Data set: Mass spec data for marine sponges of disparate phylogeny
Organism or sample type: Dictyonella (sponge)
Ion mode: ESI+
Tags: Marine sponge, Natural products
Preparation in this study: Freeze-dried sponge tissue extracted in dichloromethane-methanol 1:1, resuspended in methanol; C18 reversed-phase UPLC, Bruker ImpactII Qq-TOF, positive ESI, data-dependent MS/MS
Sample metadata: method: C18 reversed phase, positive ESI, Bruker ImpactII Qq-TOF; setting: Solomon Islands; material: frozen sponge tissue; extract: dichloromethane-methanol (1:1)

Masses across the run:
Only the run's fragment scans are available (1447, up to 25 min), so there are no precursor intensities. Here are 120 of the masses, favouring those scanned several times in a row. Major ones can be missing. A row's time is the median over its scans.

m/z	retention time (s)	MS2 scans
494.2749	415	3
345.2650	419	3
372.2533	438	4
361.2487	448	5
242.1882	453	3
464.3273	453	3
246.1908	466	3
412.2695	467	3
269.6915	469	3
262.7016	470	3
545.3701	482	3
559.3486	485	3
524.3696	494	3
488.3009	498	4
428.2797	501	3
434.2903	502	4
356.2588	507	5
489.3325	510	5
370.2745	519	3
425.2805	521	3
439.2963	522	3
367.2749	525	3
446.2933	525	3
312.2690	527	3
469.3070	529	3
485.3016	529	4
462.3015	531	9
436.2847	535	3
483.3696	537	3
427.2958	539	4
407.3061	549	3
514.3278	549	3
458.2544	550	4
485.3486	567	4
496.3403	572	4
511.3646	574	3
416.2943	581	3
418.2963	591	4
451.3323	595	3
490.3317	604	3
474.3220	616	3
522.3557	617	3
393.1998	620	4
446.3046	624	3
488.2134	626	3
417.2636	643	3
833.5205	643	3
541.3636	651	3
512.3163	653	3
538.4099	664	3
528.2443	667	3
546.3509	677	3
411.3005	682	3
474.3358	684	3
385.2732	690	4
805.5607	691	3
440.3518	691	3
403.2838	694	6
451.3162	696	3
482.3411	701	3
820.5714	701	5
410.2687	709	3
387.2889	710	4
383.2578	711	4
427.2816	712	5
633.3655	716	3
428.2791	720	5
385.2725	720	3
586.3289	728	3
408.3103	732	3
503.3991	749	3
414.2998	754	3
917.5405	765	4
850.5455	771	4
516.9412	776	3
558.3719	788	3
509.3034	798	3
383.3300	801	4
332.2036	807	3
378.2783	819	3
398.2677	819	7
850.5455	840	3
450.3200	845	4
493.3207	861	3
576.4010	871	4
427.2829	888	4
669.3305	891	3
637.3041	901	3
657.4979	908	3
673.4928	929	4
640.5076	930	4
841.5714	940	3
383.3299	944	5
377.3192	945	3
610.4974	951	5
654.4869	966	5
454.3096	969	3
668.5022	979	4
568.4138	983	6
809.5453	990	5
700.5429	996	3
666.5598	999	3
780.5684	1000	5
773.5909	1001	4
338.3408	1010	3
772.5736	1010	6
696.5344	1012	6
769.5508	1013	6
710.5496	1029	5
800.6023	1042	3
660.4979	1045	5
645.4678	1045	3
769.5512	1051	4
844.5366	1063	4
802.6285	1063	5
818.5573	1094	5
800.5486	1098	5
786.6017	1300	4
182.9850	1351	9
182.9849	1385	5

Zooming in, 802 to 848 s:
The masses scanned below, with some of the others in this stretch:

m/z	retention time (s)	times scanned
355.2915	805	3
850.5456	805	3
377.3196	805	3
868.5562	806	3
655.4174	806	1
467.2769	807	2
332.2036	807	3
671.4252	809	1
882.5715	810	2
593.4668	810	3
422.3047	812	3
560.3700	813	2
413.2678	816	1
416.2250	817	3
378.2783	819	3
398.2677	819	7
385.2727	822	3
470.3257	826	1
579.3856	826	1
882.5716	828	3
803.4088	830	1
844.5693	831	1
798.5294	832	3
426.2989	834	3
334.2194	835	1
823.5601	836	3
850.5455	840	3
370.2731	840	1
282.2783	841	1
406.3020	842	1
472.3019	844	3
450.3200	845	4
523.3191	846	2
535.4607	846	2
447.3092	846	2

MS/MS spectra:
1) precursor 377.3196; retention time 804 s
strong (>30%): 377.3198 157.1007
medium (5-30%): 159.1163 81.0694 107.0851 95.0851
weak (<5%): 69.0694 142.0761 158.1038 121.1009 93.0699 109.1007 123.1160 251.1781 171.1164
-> The ion is C28H41+. Estimated probability 0.92.
Peak formulas, by exact mass: 69.0694 = C5H9+ | 81.0694 = C6H9+ | 93.0699 = C7H9+ | 95.0851 = C7H11+ | 107.0851 = C8H11+ | 109.1007 = C8H13+ | 121.1009 = C9H13+ | 123.1160 = C9H15+ | 157.1007 = C12H13+ | 159.1163 = C12H15+ | 171.1164 = C13H15+ | 251.1781 = C19H23+ (C9H18 lost) | 377.3198 = precursor

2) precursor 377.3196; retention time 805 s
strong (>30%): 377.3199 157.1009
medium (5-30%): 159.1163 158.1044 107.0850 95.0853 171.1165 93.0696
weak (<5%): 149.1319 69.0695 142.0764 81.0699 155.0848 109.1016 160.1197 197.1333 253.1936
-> The ion is C28H41+. Estimated probability 0.92.
Peak formulas, by exact mass: 69.0695 = C5H9+ | 81.0699 = C6H9+ | 93.0696 = C7H9+ | 95.0853 = C7H11+ | 107.0850 = C8H11+ | 109.1016 = C8H13+ | 149.1319 = C11H17+ | 155.0848 = C12H11+ | 157.1009 = C12H13+ | 159.1163 = C12H15+ | 171.1165 = C13H15+ | 197.1333 = C15H17+ (C13H24 lost) | 253.1936 = C19H25+ (C9H16 lost) | 377.3199 = precursor

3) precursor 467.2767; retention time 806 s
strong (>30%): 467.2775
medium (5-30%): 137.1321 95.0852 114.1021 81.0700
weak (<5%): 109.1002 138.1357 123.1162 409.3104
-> Tentative composition C27H40NaO5+. Another ion of the same compound would help confirm this. Estimated probability 0.70.
Peak formulas, by exact mass: 81.0700 = C6H9+ | 95.0852 = C7H11+ | 109.1002 = C8H13+ | 123.1162 = C9H15+ | 467.2775 = precursor

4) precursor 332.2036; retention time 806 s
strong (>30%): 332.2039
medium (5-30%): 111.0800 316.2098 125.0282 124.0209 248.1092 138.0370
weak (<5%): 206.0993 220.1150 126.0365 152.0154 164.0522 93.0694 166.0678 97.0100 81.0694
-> Tentative composition C20H30NOS+. Estimated probability 0.58.
Peak formulas, by exact mass: 81.0694 = C6H9+ | 93.0694 = C7H9+ | 97.0100 = C5H5S+ | 111.0800 = C7H11O+ | 124.0209 = C6H6NS+ | 126.0365 = C6H8NS+ | 138.0370 = C7H8NS+ (C13H22O lost) | 152.0154 = C7H6NOS+ (C13H24 lost) | 164.0522 = C9H10NS+ (C11H20O lost) | 166.0678 = C9H12NS+ (C11H18O lost) | 206.0993 = C12H16NS+ (C8H14O lost) | 220.1150 = C13H18NS+ (C7H12O lost) | 248.1092 = C14H18NOS+ (C6H12 lost) | 332.2039 = precursor

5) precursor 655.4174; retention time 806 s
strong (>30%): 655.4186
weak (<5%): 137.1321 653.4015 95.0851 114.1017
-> Tentative composition C37H60NaO8+. Estimated probability 0.52.
Peak formulas, by exact mass: 95.0851 = C7H11+ | 655.4186 = precursor

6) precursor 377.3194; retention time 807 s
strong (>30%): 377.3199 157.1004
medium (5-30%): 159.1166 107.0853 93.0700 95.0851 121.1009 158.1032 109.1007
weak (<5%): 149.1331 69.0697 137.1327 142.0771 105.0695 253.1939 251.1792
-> The ion is C28H41+. Estimated probability 0.92.
Peak formulas, by exact mass: 69.0697 = C5H9+ | 93.0700 = C7H9+ | 95.0851 = C7H11+ | 105.0695 = C8H9+ | 107.0853 = C8H11+ | 109.1007 = C8H13+ | 121.1009 = C9H13+ | 149.1331 = C11H17+ | 157.1004 = C12H13+ | 159.1166 = C12H15+ | 251.1792 = C19H23+ (C9H18 lost) | 253.1939 = C19H25+ (C9H16 lost) | 377.3199 = precursor

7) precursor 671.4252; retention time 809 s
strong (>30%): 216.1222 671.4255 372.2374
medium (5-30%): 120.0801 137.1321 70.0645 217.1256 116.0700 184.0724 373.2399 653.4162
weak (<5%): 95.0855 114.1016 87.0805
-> Fragments with one fitting formula: 116.0700 C5H10NO2+, 70.0645 C4H8N+.

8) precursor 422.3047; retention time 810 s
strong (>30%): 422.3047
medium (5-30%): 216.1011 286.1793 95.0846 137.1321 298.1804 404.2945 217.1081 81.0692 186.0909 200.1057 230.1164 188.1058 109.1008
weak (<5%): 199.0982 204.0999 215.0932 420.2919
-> Tentative composition C28H40NO2+. Estimated probability 0.79.
Peak formulas, by exact mass: 81.0692 = C6H9+ | 95.0846 = C7H11+ | 109.1008 = C8H13+ | 186.0909 = C12H12NO+ | 188.1058 = C12H14NO+ | 200.1057 = C13H14NO+ | 216.1011 = C13H14NO2+ | 230.1164 = C14H16NO2+ (C14H24 lost) | 286.1793 = C18H24NO2+ (C10H16 lost) | 298.1804 = C19H24NO2+ (C9H16 lost) | 404.2945 = C28H38NO+ (H2O lost) | 422.3047 = precursor

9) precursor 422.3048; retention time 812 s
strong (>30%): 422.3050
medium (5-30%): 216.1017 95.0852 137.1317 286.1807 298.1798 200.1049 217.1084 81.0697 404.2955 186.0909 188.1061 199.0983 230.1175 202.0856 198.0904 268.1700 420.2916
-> Tentative composition C28H40NO2+. Estimated probability 0.79.
Peak formulas, by exact mass: 81.0697 = C6H9+ | 95.0852 = C7H11+ | 186.0909 = C12H12NO+ | 188.1061 = C12H14NO+ | 198.0904 = C13H12NO+ | 202.0856 = C12H12NO2+ | 216.1017 = C13H14NO2+ | 230.1175 = C14H16NO2+ (C14H24 lost) | 268.1700 = C18H22NO+ (C10H18O lost) | 286.1807 = C18H24NO2+ (C10H16 lost) | 298.1798 = C19H24NO2+ (C9H16 lost) | 404.2955 = C28H38NO+ (H2O lost) | 422.3050 = precursor

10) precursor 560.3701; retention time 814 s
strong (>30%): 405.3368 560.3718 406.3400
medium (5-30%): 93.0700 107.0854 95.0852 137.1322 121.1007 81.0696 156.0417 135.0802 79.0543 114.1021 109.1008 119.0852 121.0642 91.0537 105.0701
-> Fragments with one fitting formula: 121.1007 C9H13+, 119.0852 C9H11+, 109.1008 C8H13+, 107.0854 C8H11+, 105.0701 C8H9+, 95.0852 C7H11+, 93.0700 C7H9+, 81.0696 C6H9+, 79.0543 C6H7+.

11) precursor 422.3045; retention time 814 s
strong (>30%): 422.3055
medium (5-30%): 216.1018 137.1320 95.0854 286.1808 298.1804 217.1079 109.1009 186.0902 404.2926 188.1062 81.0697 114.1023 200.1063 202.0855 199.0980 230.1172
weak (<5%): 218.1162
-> Tentative composition C28H40NO2+. Estimated probability 0.79.
Peak formulas, by exact mass: 81.0697 = C6H9+ | 95.0854 = C7H11+ | 109.1009 = C8H13+ | 186.0902 = C12H12NO+ | 188.1062 = C12H14NO+ | 200.1063 = C13H14NO+ | 202.0855 = C12H12NO2+ | 216.1018 = C13H14NO2+ | 218.1162 = C13H16NO2+ | 230.1172 = C14H16NO2+ (C14H24 lost) | 286.1808 = C18H24NO2+ (C10H16 lost) | 298.1804 = C19H24NO2+ (C9H16 lost) | 404.2926 = C28H38NO+ (H2O lost) | 422.3055 = precursor

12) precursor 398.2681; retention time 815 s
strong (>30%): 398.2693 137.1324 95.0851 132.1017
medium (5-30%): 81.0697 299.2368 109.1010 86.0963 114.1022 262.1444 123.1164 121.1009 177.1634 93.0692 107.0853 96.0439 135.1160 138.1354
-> Likely formula C25H35NO3 ([M+H]+, ion C25H36NO3+). Estimated probability 0.76. Class: Prenol lipids.
Peak formulas, by exact mass: 81.0697 = C6H9+ | 86.0963 = C5H12N+ | 93.0692 = C7H9+ | 95.0851 = C7H11+ | 96.0439 = C5H6NO+ | 107.0853 = C8H11+ | 109.1010 = C8H13+ | 121.1009 = C9H13+ | 123.1164 = C9H15+ | 132.1017 = C6H14NO2+ | 135.1160 = C10H15+ | 177.1634 = C13H21+ | 262.1444 = C15H20NO3+ (C10H16 lost) | 299.2368 = C21H31O+ (C4H5NO2 lost) | 398.2693 = precursor

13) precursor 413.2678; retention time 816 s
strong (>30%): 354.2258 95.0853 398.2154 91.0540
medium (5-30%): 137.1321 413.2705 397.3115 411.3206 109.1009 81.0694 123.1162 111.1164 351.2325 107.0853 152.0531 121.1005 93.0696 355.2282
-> Tentative composition C24H38NaO4+. This spectrum alone may not be enough to confirm it. Estimated probability 0.65.
Peak formulas, by exact mass: 81.0694 = C6H9+ | 91.0540 = C7H7+ | 93.0696 = C7H9+ | 95.0853 = C7H11+ | 107.0853 = C8H11+ | 109.1009 = C8H13+ | 111.1164 = C8H15+ | 121.1005 = C9H13+ | 123.1162 = C9H15+ | 413.2705 = precursor

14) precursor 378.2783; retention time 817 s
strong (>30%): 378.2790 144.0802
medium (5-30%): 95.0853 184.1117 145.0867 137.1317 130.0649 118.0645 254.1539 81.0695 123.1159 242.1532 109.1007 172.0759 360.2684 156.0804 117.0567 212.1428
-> Likely formula C26H35NO ([M+H]+, ion C26H36NO+). Estimated probability 0.83.
Peak formulas, by exact mass: 81.0695 = C6H9+ | 95.0853 = C7H11+ | 109.1007 = C8H13+ | 118.0645 = C8H8N+ | 123.1159 = C9H15+ | 130.0649 = C9H8N+ | 144.0802 = C10H10N+ | 156.0804 = C11H10N+ | 172.0759 = C11H10NO+ | 184.1117 = C13H14N+ (C13H22O lost) | 212.1428 = C15H18N+ (C11H18O lost) | 242.1532 = C16H20NO+ (C10H16 lost) | 254.1539 = C17H20NO+ (C9H16 lost) | 360.2684 = C26H34N+ (H2O lost) | 378.2790 = precursor

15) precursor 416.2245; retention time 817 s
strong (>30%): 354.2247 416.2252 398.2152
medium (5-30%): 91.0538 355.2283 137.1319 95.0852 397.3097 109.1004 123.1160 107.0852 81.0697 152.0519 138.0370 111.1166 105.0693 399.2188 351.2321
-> Likely formula C24H33NO3S ([M+H]+, ion C24H34NO3S+). This scan alone may not settle the call. Estimated probability 0.87.
Peak formulas, by exact mass: 81.0697 = C6H9+ | 91.0538 = C7H7+ | 95.0852 = C7H11+ | 105.0693 = C8H9+ | 107.0852 = C8H11+ | 109.1004 = C8H13+ | 111.1166 = C8H15+ | 123.1160 = C9H15+ | 138.0370 = C7H8NS+ | 152.0519 = C8H10NS+ | 351.2321 = C24H31O2+ (H3NOS lost) | 354.2247 = C23H32NS+ (CH2O3 lost) | 398.2152 = C24H32NO2S+ (H2O lost) | 416.2252 = precursor

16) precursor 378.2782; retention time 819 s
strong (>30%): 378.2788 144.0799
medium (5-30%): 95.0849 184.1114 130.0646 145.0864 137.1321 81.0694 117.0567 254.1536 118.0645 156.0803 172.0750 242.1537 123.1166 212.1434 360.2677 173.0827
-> Likely formula C26H35NO ([M+H]+, ion C26H36NO+). Estimated probability 0.83.
Peak formulas, by exact mass: 81.0694 = C6H9+ | 95.0849 = C7H11+ | 118.0645 = C8H8N+ | 123.1166 = C9H15+ | 130.0646 = C9H8N+ | 144.0799 = C10H10N+ | 156.0803 = C11H10N+ | 172.0750 = C11H10NO+ | 184.1114 = C13H14N+ (C13H22O lost) | 212.1434 = C15H18N+ (C11H18O lost) | 242.1537 = C16H20NO+ (C10H16 lost) | 254.1536 = C17H20NO+ (C9H16 lost) | 360.2677 = C26H34N+ (H2O lost) | 378.2788 = precursor

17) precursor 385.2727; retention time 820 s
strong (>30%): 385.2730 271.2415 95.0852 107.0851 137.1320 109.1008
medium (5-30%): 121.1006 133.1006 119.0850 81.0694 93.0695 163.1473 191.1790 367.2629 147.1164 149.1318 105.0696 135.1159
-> The ion is C25H37O3+. Estimated probability 1.00. Class: Prenol lipids.
Peak formulas, by exact mass: 81.0694 = C6H9+ | 93.0695 = C7H9+ | 95.0852 = C7H11+ | 105.0696 = C8H9+ | 107.0851 = C8H11+ | 109.1008 = C8H13+ | 119.0850 = C9H11+ | 121.1006 = C9H13+ | 133.1006 = C10H13+ | 135.1159 = C10H15+ | 147.1164 = C11H15+ | 149.1318 = C11H17+ | 163.1473 = C12H19+ | 191.1790 = C14H23+ (C11H14O3 lost) | 271.2415 = C20H31+ (C5H6O3 lost) | 367.2629 = C25H35O2+ (H2O lost) | 385.2730 = precursor

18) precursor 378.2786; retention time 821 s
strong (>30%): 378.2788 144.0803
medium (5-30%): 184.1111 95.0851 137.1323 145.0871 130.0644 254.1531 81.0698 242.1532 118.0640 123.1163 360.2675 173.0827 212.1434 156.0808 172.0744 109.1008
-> Likely formula C26H35NO ([M+H]+, ion C26H36NO+). Estimated probability 0.83.
Peak formulas, by exact mass: 81.0698 = C6H9+ | 95.0851 = C7H11+ | 109.1008 = C8H13+ | 118.0640 = C8H8N+ | 123.1163 = C9H15+ | 130.0644 = C9H8N+ | 144.0803 = C10H10N+ | 156.0808 = C11H10N+ | 172.0744 = C11H10NO+ | 184.1111 = C13H14N+ (C13H22O lost) | 212.1434 = C15H18N+ (C11H18O lost) | 242.1532 = C16H20NO+ (C10H16 lost) | 254.1531 = C17H20NO+ (C9H16 lost) | 360.2675 = C26H34N+ (H2O lost) | 378.2788 = precursor

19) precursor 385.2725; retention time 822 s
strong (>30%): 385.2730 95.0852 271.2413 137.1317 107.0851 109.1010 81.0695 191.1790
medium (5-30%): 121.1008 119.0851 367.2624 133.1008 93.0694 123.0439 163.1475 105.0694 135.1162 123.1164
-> The ion is C25H37O3+. Estimated probability 1.00. Class: Prenol lipids.
Peak formulas, by exact mass: 81.0695 = C6H9+ | 93.0694 = C7H9+ | 95.0852 = C7H11+ | 105.0694 = C8H9+ | 107.0851 = C8H11+ | 109.1010 = C8H13+ | 119.0851 = C9H11+ | 121.1008 = C9H13+ | 123.0439 = C7H7O2+ | 123.1164 = C9H15+ | 133.1008 = C10H13+ | 135.1162 = C10H15+ | 163.1475 = C12H19+ | 191.1790 = C14H23+ (C11H14O3 lost) | 271.2413 = C20H31+ (C5H6O3 lost) | 367.2624 = C25H35O2+ (H2O lost) | 385.2730 = precursor

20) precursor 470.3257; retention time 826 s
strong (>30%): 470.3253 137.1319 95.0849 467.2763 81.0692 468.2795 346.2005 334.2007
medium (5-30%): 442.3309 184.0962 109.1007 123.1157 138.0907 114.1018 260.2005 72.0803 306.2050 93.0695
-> Tentative composition C29H44NO4+. Estimated probability 0.72.
Peak formulas, by exact mass: 72.0803 = C4H10N+ | 81.0692 = C6H9+ | 93.0695 = C7H9+ | 95.0849 = C7H11+ | 109.1007 = C8H13+ | 123.1157 = C9H15+ | 138.0907 = C8H12NO+ | 184.0962 = C9H14NO3+ | 260.2005 = C17H26NO+ | 306.2050 = C18H28NO3+ (C11H16O lost) | 334.2007 = C19H28NO4+ (C10H16 lost) | 346.2005 = C20H28NO4+ (C9H16 lost) | 442.3309 = C28H44NO3+ (CO lost) | 470.3253 = precursor

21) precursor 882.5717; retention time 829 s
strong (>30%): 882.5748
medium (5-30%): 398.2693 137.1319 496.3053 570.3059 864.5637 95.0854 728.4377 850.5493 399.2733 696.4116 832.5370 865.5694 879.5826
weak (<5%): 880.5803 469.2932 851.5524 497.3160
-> Losses from the precursor: H2O to 864.5637, CH4O to 850.5493. Fragments with one fitting formula: 95.0854 C7H11+.

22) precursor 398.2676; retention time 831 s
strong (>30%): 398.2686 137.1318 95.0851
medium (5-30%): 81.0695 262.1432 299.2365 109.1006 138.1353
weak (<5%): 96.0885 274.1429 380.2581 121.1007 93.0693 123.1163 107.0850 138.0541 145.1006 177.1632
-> Likely formula C25H35NO3 ([M+H]+, ion C25H36NO3+). Estimated probability 0.77. Class: Prenol lipids.
Peak formulas, by exact mass: 81.0695 = C6H9+ | 93.0693 = C7H9+ | 95.0851 = C7H11+ | 107.0850 = C8H11+ | 109.1006 = C8H13+ | 121.1007 = C9H13+ | 123.1163 = C9H15+ | 138.0541 = C7H8NO2+ | 262.1432 = C15H20NO3+ (C10H16 lost) | 274.1429 = C16H20NO3+ (C9H16 lost) | 299.2365 = C21H31O+ (C4H5NO2 lost) | 380.2581 = C25H34NO2+ (H2O lost) | 398.2686 = precursor

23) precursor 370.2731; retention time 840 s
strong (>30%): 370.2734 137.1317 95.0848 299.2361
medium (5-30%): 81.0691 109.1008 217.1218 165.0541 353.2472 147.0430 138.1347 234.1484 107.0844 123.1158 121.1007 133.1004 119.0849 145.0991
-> Tentative composition C24H36NO2+. Estimated probability 0.65.
Peak formulas, by exact mass: 81.0691 = C6H9+ | 95.0848 = C7H11+ | 107.0844 = C8H11+ | 109.1008 = C8H13+ | 119.0849 = C9H11+ | 121.1007 = C9H13+ | 123.1158 = C9H15+ | 133.1004 = C10H13+ | 147.0430 = C9H7O2+ | 217.1218 = C14H17O2+ (C10H19N lost) | 234.1484 = C14H20NO2+ (C10H16 lost) | 299.2361 = C21H31O+ (C3H5NO lost) | 353.2472 = C24H33O2+ (NH3 lost) | 370.2734 = precursor

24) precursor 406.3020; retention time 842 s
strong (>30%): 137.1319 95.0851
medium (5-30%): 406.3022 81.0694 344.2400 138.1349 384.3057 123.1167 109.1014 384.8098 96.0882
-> Fragments with one fitting formula: 123.1167 C9H15+, 109.1014 C8H13+, 95.0851 C7H11+, 81.0694 C6H9+.

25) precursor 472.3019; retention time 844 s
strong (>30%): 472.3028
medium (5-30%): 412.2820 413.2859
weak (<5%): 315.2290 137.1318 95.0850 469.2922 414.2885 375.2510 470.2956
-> Likely formula C26H43NO5 ([M+Na]+, ion C26H43NNaO5+). Estimated probability 0.91.
Peak formulas, by exact mass: 95.0850 = C7H11+ | 412.2820 = C24H39NNaO3+ (C2H4O2 lost)

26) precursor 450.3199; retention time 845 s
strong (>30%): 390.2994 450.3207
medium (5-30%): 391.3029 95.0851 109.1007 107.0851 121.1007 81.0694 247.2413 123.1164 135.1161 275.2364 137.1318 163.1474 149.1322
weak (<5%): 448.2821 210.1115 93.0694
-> Comes out with scan 25, and together they fit one molecule, C26H43NO5, as [M+Na]+ there and [M+H]+ here. The ion is then C26H44NO5+.
Peak formulas, by exact mass: 81.0694 = C6H9+ | 93.0694 = C7H9+ | 95.0851 = C7H11+ | 107.0851 = C8H11+ | 109.1007 = C8H13+ | 121.1007 = C9H13+ | 123.1164 = C9H15+ | 135.1161 = C10H15+ | 149.1322 = C11H17+ | 163.1474 = C12H19+ | 210.1115 = C11H16NO3+ | 247.2413 = C18H31+ | 275.2364 = C19H31O+ (C7H13NO4 lost) | 390.2994 = C24H40NO3+ (C2H4O2 lost) | 450.3207 = precursor

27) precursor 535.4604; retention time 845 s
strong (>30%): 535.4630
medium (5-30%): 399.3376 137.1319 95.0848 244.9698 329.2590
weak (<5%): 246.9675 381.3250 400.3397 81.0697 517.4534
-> Likely formula C36H58N2O ([M+H]+, ion C36H59N2O+). Estimated probability 0.85.
Peak formulas, by exact mass: 81.0697 = C6H9+ | 95.0848 = C7H11+ | 329.2590 = C21H33N2O+ | 381.3250 = C26H41N2+ (C10H18O lost) | 399.3376 = C26H43N2O+ (C10H16 lost) | 517.4534 = C36H57N2+ (H2O lost) | 535.4630 = precursor

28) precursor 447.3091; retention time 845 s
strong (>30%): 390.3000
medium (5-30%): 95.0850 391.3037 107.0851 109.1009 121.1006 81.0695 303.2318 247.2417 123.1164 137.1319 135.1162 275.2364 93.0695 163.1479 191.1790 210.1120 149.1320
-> Tentative composition C27H43O5+. This scan alone may not settle the call. Some main peaks are unassigned, so the spectrum may be mixed.

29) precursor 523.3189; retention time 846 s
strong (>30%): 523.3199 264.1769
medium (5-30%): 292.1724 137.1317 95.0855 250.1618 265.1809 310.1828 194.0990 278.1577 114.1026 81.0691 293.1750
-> Candidate ion formulas, none certain: C28H47N2O5S+, score 0.25. Fragments with one fitting formula: 95.0855 C7H11+.

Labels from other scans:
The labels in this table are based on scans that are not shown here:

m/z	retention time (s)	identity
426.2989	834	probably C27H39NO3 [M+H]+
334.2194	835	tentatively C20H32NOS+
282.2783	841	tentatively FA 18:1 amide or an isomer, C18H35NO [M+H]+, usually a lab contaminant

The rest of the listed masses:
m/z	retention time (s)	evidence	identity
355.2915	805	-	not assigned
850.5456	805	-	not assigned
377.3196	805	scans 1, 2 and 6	C28H41+
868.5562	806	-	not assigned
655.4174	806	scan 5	tentatively C37H60NaO8+
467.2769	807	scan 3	tentatively C27H40NaO5+
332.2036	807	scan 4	tentatively C20H30NOS+
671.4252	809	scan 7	not assigned
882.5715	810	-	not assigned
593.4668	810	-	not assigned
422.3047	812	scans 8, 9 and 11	tentatively C28H40NO2+
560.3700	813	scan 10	not assigned
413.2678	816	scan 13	tentatively C24H38NaO4+
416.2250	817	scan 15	probably C24H33NO3S [M+H]+
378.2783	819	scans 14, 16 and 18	probably C26H35NO [M+H]+
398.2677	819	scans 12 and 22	probably C25H35NO3 [M+H]+
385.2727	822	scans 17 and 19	C25H37O3+
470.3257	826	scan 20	tentatively C29H44NO4+
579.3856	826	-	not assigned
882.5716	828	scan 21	not assigned
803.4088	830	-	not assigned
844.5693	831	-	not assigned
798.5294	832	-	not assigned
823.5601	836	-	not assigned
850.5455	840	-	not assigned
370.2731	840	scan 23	tentatively C24H36NO2+
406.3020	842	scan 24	not assigned
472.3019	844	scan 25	probably C26H43NO5 [M+Na]+
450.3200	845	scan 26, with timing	probably [M+H]+ of the molecule that gives 472.3019 (C26H43NO5)
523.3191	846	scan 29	not assigned
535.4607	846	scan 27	probably C36H58N2O [M+H]+
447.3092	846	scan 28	tentatively C27H43O5+ (the spectrum may be mixed)

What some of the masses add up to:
- At 844 s, 2 masses probably come from one molecule, C26H43NO5: 472.3019 [M+Na]+ and 450.3200 [M+H]+.